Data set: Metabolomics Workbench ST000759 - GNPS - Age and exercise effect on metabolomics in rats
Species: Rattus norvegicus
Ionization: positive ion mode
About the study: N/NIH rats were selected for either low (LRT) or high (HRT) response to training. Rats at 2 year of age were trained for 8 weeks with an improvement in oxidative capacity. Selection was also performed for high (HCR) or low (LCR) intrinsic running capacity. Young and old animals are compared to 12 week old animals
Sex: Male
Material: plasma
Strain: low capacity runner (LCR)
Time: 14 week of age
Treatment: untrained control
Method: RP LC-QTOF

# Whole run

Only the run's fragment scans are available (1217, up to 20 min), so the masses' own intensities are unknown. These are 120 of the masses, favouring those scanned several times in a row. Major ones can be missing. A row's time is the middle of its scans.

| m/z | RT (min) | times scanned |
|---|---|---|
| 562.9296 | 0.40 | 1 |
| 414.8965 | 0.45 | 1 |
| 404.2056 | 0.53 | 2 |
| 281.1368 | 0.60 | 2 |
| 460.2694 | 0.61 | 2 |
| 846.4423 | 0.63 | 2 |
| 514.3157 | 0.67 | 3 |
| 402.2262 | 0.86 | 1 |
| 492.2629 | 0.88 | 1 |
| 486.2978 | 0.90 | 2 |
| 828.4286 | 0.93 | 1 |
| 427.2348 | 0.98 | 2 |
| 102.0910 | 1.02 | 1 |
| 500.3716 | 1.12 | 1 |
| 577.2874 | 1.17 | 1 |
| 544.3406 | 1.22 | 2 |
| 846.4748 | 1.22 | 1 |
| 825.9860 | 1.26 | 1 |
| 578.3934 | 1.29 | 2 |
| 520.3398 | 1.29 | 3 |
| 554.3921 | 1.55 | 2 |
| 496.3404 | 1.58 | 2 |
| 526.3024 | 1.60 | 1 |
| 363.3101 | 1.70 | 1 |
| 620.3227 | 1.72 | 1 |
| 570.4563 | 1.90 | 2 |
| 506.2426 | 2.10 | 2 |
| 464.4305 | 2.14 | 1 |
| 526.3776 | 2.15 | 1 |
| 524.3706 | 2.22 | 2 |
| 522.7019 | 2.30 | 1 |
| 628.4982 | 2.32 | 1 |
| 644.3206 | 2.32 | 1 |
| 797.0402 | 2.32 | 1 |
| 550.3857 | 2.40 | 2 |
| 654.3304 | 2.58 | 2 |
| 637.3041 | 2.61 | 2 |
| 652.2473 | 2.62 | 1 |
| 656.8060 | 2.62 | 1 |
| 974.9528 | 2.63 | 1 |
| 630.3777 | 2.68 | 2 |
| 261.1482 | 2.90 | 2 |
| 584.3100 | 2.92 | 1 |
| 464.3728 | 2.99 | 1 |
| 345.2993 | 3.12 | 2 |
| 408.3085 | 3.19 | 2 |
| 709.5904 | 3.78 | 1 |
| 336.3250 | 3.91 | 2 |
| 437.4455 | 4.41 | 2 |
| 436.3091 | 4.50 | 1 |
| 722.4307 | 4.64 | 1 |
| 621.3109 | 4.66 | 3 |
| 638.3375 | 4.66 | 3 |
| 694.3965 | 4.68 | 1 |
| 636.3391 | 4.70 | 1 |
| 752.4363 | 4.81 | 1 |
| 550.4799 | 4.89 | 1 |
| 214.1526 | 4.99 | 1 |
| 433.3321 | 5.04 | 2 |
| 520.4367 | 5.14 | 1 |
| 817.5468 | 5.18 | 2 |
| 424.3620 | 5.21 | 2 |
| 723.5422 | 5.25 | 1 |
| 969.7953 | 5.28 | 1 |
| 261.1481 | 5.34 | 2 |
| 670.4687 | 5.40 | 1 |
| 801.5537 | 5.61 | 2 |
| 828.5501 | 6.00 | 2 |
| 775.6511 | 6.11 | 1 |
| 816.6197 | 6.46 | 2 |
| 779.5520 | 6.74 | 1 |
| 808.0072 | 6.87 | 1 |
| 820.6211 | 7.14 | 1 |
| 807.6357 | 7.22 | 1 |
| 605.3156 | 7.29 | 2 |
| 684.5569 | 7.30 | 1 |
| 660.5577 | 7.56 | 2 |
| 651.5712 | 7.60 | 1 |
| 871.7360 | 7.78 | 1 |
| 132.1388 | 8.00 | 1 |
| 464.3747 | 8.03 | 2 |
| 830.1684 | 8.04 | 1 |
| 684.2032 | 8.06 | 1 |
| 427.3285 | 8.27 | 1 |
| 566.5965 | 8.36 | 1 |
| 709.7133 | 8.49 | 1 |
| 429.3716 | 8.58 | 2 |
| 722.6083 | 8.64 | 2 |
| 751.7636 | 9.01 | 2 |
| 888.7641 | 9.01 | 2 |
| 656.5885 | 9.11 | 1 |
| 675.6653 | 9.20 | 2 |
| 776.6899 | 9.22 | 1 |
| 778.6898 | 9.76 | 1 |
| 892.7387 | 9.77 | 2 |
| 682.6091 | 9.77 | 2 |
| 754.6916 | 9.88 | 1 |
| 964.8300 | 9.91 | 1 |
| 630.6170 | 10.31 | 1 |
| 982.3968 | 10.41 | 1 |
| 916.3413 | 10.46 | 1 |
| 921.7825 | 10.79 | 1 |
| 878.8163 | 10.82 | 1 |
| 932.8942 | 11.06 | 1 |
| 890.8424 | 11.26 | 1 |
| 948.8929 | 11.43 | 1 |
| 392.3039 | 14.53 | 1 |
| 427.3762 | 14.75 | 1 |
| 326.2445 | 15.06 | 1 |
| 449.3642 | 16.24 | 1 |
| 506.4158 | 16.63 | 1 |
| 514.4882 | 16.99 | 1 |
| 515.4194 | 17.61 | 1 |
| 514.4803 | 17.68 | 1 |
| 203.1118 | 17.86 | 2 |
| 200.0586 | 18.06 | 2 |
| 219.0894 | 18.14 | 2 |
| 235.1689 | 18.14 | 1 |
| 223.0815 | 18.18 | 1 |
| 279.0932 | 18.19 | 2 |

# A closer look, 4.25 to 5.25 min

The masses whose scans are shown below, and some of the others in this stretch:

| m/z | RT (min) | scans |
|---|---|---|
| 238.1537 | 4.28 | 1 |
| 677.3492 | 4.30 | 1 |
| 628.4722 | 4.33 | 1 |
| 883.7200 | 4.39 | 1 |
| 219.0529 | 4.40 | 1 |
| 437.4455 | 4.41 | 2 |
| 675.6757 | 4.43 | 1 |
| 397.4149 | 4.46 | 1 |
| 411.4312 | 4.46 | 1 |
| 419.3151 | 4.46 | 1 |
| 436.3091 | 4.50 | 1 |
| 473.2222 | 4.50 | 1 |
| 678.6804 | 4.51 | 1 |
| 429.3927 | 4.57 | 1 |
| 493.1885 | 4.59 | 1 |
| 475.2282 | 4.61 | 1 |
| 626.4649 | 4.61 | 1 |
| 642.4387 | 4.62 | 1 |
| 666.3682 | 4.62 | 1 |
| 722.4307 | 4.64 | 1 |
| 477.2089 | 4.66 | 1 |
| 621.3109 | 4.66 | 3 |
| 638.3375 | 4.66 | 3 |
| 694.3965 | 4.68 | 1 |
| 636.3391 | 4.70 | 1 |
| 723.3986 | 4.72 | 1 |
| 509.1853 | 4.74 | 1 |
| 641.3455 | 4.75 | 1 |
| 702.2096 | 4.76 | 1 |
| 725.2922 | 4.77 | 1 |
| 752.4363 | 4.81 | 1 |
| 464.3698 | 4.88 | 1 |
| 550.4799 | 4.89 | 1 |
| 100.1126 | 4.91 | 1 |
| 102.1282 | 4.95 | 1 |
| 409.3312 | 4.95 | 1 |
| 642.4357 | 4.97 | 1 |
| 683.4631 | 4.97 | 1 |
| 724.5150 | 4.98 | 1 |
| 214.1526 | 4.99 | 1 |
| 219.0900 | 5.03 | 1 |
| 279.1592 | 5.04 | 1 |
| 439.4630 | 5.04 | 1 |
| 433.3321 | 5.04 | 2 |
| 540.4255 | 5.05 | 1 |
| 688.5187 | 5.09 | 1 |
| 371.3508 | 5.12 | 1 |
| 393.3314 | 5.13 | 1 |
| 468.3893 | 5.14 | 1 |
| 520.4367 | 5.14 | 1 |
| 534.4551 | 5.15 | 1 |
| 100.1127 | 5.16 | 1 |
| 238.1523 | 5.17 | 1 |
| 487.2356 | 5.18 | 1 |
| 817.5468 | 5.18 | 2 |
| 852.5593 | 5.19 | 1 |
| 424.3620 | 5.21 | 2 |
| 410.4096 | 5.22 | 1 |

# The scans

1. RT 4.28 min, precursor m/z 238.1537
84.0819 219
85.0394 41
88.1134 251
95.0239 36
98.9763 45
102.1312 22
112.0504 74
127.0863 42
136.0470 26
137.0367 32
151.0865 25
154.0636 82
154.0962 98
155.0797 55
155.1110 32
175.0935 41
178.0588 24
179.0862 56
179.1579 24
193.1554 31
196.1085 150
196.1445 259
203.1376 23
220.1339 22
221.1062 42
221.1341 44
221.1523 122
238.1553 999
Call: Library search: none. No formula scored well. Neutral losses: C2H2O to 196.1445. Low-mass fragments fit 112.0504 C4H6N3O+, 95.0239 C4H3N2O+, 85.0394 C3H5N2O+, 84.0819 C5H10N+.

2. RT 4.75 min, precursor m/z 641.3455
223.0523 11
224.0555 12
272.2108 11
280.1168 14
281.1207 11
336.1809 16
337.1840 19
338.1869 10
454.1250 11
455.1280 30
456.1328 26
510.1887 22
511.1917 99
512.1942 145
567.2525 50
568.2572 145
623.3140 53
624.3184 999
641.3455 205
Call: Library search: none. No formula scored well. Neutral losses: NH3 to 624.3184.

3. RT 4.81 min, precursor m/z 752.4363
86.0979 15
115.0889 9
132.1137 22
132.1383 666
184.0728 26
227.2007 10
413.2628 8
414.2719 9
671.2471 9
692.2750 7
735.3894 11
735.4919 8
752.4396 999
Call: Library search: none. Tentative formulas, best first: C43H62NO10+, score 0.10. Low-mass fragments fit 132.1383 C7H18NO+.

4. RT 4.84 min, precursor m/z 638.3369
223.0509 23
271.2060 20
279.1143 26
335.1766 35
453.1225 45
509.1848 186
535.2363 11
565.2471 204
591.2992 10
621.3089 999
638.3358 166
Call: Ion formula probably C33H54NO7P2+. (p = 0.59).
Annotated peaks: 453.1225 = C21H27O7P2+ | 509.1848 = C25H35O7P2+ | 565.2471 = C29H43O7P2+ (C4H11N lost) | 621.3089 = C33H51O7P2+ (NH3 lost) | 638.3358 = C33H54NO7P2+ precursor
Structure candidates for C33H50O7P2 [M+NH4]+, most likely first: 0.39 CC(C)(C)c1ccc(OP2OCC3(CO2)COP(=O)(Oc2ccc(C(C)(C)C)cc2C(C)(C)C)OC3)c(C(C)(C)C)c1 | 0.61 something else

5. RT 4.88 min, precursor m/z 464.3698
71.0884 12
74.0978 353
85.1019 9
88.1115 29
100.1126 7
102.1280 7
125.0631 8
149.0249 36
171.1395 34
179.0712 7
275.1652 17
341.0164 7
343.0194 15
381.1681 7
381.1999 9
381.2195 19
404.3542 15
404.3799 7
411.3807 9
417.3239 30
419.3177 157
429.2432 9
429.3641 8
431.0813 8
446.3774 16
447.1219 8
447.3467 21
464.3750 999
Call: Ion formula probably C28H50NO4+. A better scan would help confirm this.

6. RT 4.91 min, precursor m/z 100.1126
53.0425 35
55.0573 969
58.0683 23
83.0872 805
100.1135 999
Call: Composition C6H14N+; not identified further.

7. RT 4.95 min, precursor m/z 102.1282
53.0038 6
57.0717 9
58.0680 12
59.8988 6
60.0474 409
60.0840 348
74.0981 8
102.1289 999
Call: Ion formula probably C6H16N+.

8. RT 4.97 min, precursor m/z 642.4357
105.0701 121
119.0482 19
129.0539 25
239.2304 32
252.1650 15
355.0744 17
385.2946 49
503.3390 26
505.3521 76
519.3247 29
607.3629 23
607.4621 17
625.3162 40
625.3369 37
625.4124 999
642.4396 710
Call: Ion formula probably C38H60NO7+. (p = 0.51).
Annotated peaks: 105.0701 = C8H9+ | 385.2946 = C22H41O5+ | 505.3521 = C30H49O6+ | 625.4124 = C38H57O7+ (NH3 lost) | 642.4396 = C38H60NO7+ precursor
Structure candidates for C38H56O7 [M+NH4]+, most likely first: 0.10 CCCCCCCCCCCCCCCC(=O)OCC(O)C1OC(c2ccc(C)cc2)OC2COC(c3ccc(C)cc3)OC21 (in silico) | 0.90 something else

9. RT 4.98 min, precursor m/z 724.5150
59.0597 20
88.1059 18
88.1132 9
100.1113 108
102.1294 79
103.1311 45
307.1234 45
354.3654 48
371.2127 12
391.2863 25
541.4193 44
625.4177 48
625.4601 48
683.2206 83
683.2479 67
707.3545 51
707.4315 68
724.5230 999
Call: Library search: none. No formula scored well. Low-mass fragments fit 100.1113 C6H14N+, 88.1132 C5H14N+, 59.0597 C2H7N2+.

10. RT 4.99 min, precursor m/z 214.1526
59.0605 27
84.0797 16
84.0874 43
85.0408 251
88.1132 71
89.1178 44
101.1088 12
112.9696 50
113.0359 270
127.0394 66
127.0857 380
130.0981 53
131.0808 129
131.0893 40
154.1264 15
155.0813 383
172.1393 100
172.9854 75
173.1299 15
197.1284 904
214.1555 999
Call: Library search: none. No formula scored well. Low-mass fragments fit 131.0808 C5H11N2O2+, 88.1132 C5H14N+.

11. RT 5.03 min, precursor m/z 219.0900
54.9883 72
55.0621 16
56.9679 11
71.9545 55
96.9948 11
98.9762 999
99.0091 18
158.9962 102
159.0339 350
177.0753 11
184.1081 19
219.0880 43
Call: Likely metal adduct ion. (p = 0.71)

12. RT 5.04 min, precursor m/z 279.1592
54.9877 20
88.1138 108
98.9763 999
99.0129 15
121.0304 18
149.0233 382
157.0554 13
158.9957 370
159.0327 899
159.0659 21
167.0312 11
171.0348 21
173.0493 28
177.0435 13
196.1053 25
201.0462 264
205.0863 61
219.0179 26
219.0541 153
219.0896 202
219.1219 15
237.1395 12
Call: Ion formula probably C16H23O4+. Possibly formed in the source. Much of the strong signal is not assigned to this ion.

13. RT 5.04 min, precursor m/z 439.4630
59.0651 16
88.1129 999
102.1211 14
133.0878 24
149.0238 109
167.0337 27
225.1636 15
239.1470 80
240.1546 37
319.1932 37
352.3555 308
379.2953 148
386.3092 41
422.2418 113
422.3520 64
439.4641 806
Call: Composition C28H59N2O+; not identified further. A better scan would help confirm this. (p = 0.93).
Annotated peaks: 88.1129 = C5H14N+ | 439.4641 = C28H59N2O+ precursor

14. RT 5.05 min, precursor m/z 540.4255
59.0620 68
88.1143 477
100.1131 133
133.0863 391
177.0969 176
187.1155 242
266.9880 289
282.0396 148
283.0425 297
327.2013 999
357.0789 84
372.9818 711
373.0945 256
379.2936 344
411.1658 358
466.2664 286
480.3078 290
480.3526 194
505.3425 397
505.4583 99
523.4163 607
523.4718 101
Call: Ion formula probably C31H58NO6+.

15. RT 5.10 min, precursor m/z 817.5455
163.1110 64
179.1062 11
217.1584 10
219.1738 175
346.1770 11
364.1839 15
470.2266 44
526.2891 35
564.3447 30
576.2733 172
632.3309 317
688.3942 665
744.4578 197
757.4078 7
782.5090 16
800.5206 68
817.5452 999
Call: Ion formula probably C48H73N4O7+. (p = 0.72). Class: Benzene and substituted derivatives. A better scan would help confirm this.
Annotated peaks: 219.1738 = C15H23O+ | 470.2266 = C25H32N3O6+ | 526.2891 = C29H40N3O6+ | 564.3447 = C33H46N3O5+ | 576.2733 = C32H38N3O7+ | 632.3309 = C36H46N3O7+ | 688.3942 = C40H54N3O7+ | 744.4578 = C44H62N3O7+ (C4H11N lost) | 800.5206 = C48H70N3O7+ (NH3 lost) | 817.5452 = C48H73N4O7+ precursor

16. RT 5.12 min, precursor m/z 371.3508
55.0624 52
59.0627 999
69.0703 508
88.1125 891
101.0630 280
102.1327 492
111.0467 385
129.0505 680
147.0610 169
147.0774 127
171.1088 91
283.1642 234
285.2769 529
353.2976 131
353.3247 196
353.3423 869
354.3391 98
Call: Ion formula probably C23H47O3+.

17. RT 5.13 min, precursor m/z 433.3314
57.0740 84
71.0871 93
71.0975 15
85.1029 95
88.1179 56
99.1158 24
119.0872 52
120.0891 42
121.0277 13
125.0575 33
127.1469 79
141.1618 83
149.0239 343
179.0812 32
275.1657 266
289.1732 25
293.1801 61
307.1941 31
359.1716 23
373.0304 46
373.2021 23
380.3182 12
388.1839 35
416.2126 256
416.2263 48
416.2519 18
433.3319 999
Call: Composition C27H45O4+; not identified further. A better scan would help confirm this.

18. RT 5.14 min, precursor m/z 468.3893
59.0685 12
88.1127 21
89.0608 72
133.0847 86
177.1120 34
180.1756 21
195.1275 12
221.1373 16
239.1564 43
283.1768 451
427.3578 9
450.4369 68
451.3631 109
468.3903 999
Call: [M+NH4]+ of C24H50O7; a weak lead is Hexaethylene glycol monododecyl ether, CCCCCCCCCCCCOCCOCCOCCOCCOCCOCCO or something close to it. (p = 0.51). Class: Organooxygen compounds.
Annotated peaks: 180.1756 = C12H22N+ | 283.1768 = C12H27O7+ | 451.3631 = C24H51O7+ (NH3 lost) | 468.3903 = C24H54NO7+ precursor
Structure candidates for C24H50O7 [M+NH4]+, most likely first: 0.27 Hexaethylene glycol monododecyl ether, CCCCCCCCCCCCOCCOCCOCCOCCOCCOCCO | 0.04 CCCCCCCCCCC(C)OCCOCCOCCOCCOCCOCCO (in silico) | 0.03 CCCCCCCC(CCCC)OCCOCCOCCOCCOCCOCCO | 0.66 something else

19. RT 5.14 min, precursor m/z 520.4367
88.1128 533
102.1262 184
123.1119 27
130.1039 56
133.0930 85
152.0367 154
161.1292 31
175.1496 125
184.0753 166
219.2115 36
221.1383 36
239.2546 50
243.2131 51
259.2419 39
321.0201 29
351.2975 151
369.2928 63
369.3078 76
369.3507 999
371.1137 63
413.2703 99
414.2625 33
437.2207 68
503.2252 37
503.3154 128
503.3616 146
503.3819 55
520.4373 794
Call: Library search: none. Tentative formulas, best first: C29H62NO4S+, score 0.10. Low-mass fragments fit 88.1128 C5H14N+.

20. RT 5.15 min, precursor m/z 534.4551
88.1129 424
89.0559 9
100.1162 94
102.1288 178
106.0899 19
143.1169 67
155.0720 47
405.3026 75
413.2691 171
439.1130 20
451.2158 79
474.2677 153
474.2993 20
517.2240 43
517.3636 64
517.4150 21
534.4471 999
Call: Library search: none. No formula scored well. Low-mass fragments fit 102.1288 C6H16N+, 88.1129 C5H14N+.

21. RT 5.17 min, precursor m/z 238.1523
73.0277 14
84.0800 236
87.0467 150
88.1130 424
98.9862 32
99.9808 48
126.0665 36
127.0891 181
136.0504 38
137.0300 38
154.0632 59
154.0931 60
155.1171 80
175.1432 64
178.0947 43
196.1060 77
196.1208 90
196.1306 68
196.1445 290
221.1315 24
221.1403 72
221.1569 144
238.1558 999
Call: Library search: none. No formula scored well. Neutral losses: C3H6 to 196.1060. Low-mass fragments fit 88.1130 C5H14N+, 84.0800 C5H10N+.

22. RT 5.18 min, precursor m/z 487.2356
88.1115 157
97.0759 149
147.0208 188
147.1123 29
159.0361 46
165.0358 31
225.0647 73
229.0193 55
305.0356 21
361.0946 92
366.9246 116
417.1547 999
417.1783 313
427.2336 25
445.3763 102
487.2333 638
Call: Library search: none. No formula scored well. Low-mass fragments fit 97.0759 C5H9N2+, 88.1115 C5H14N+.

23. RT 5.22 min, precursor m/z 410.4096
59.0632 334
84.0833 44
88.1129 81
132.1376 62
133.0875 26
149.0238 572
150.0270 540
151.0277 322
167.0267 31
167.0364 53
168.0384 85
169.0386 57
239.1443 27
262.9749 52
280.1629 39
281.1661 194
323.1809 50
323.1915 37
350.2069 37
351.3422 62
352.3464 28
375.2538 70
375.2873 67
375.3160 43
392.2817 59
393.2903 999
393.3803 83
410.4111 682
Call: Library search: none. No formula scored well. Low-mass fragments fit 132.1376 C7H18NO+, 88.1129 C5H14N+.

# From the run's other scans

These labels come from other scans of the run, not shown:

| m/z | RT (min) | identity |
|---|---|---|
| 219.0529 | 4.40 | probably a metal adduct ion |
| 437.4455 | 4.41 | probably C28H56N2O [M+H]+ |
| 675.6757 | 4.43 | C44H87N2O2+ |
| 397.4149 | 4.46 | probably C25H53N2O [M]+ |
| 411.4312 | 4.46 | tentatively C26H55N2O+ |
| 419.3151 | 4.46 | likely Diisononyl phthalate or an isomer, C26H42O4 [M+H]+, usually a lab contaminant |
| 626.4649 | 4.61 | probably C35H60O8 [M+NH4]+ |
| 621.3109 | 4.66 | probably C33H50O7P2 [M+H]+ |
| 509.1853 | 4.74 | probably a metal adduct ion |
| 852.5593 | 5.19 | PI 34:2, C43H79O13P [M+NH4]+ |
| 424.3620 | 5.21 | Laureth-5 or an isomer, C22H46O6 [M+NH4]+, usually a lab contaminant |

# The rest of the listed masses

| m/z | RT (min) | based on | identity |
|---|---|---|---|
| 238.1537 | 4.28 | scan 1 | unknown |
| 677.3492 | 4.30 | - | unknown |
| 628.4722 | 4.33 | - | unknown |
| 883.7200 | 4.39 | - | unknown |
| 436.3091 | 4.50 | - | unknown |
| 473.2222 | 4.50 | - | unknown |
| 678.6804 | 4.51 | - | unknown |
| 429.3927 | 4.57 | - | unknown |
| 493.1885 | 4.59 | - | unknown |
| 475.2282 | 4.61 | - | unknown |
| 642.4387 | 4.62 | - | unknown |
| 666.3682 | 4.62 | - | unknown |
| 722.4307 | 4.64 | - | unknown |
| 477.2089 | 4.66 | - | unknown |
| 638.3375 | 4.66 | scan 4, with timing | probably [M+NH4]+ of the molecule that gives 621.3109 (C33H50O7P2) |
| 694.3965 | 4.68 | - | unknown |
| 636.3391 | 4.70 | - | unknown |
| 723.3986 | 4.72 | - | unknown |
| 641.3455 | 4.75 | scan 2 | unknown |
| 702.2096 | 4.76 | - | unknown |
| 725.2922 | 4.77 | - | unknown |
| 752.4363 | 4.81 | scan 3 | unknown |
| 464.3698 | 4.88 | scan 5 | tentatively C28H50NO4+ |
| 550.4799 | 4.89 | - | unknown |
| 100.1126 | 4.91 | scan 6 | probably C6H14N+ |
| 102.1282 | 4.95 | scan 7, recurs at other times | tentatively C6H16N+ (perhaps background, or a peak's tail) |
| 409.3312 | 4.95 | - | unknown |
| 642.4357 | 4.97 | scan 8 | tentatively C38H60NO7+ |
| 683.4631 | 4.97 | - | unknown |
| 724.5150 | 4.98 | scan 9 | unknown |
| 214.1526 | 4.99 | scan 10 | unknown |
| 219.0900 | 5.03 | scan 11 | probably a metal adduct ion |
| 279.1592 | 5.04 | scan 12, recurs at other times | tentatively C16H23O4+ (the spectrum may be mixed) (perhaps background, or a peak's tail) |
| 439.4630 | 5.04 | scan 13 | probably C28H59N2O+ |
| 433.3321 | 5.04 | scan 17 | probably C27H45O4+ |
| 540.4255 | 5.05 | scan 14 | tentatively C31H58NO6+ |
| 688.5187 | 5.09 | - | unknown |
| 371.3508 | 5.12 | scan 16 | tentatively C23H47O3+ |
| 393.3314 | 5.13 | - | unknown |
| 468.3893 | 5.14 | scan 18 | tentatively Hexaethylene glycol monododecyl ether or an isomer, C24H50O7 [M+NH4]+, usually a lab contaminant |
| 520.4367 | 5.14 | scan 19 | unknown |
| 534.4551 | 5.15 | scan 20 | unknown |
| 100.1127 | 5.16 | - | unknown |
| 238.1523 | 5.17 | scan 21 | unknown |
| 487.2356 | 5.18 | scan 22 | unknown |
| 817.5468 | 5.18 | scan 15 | tentatively C48H73N4O7+ |
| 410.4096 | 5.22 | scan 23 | unknown |

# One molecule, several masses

- At 4.66 min, 2 masses probably come from one molecule, C33H50O7P2: 621.3109 [M+H]+ and 638.3375 [M+NH4]+.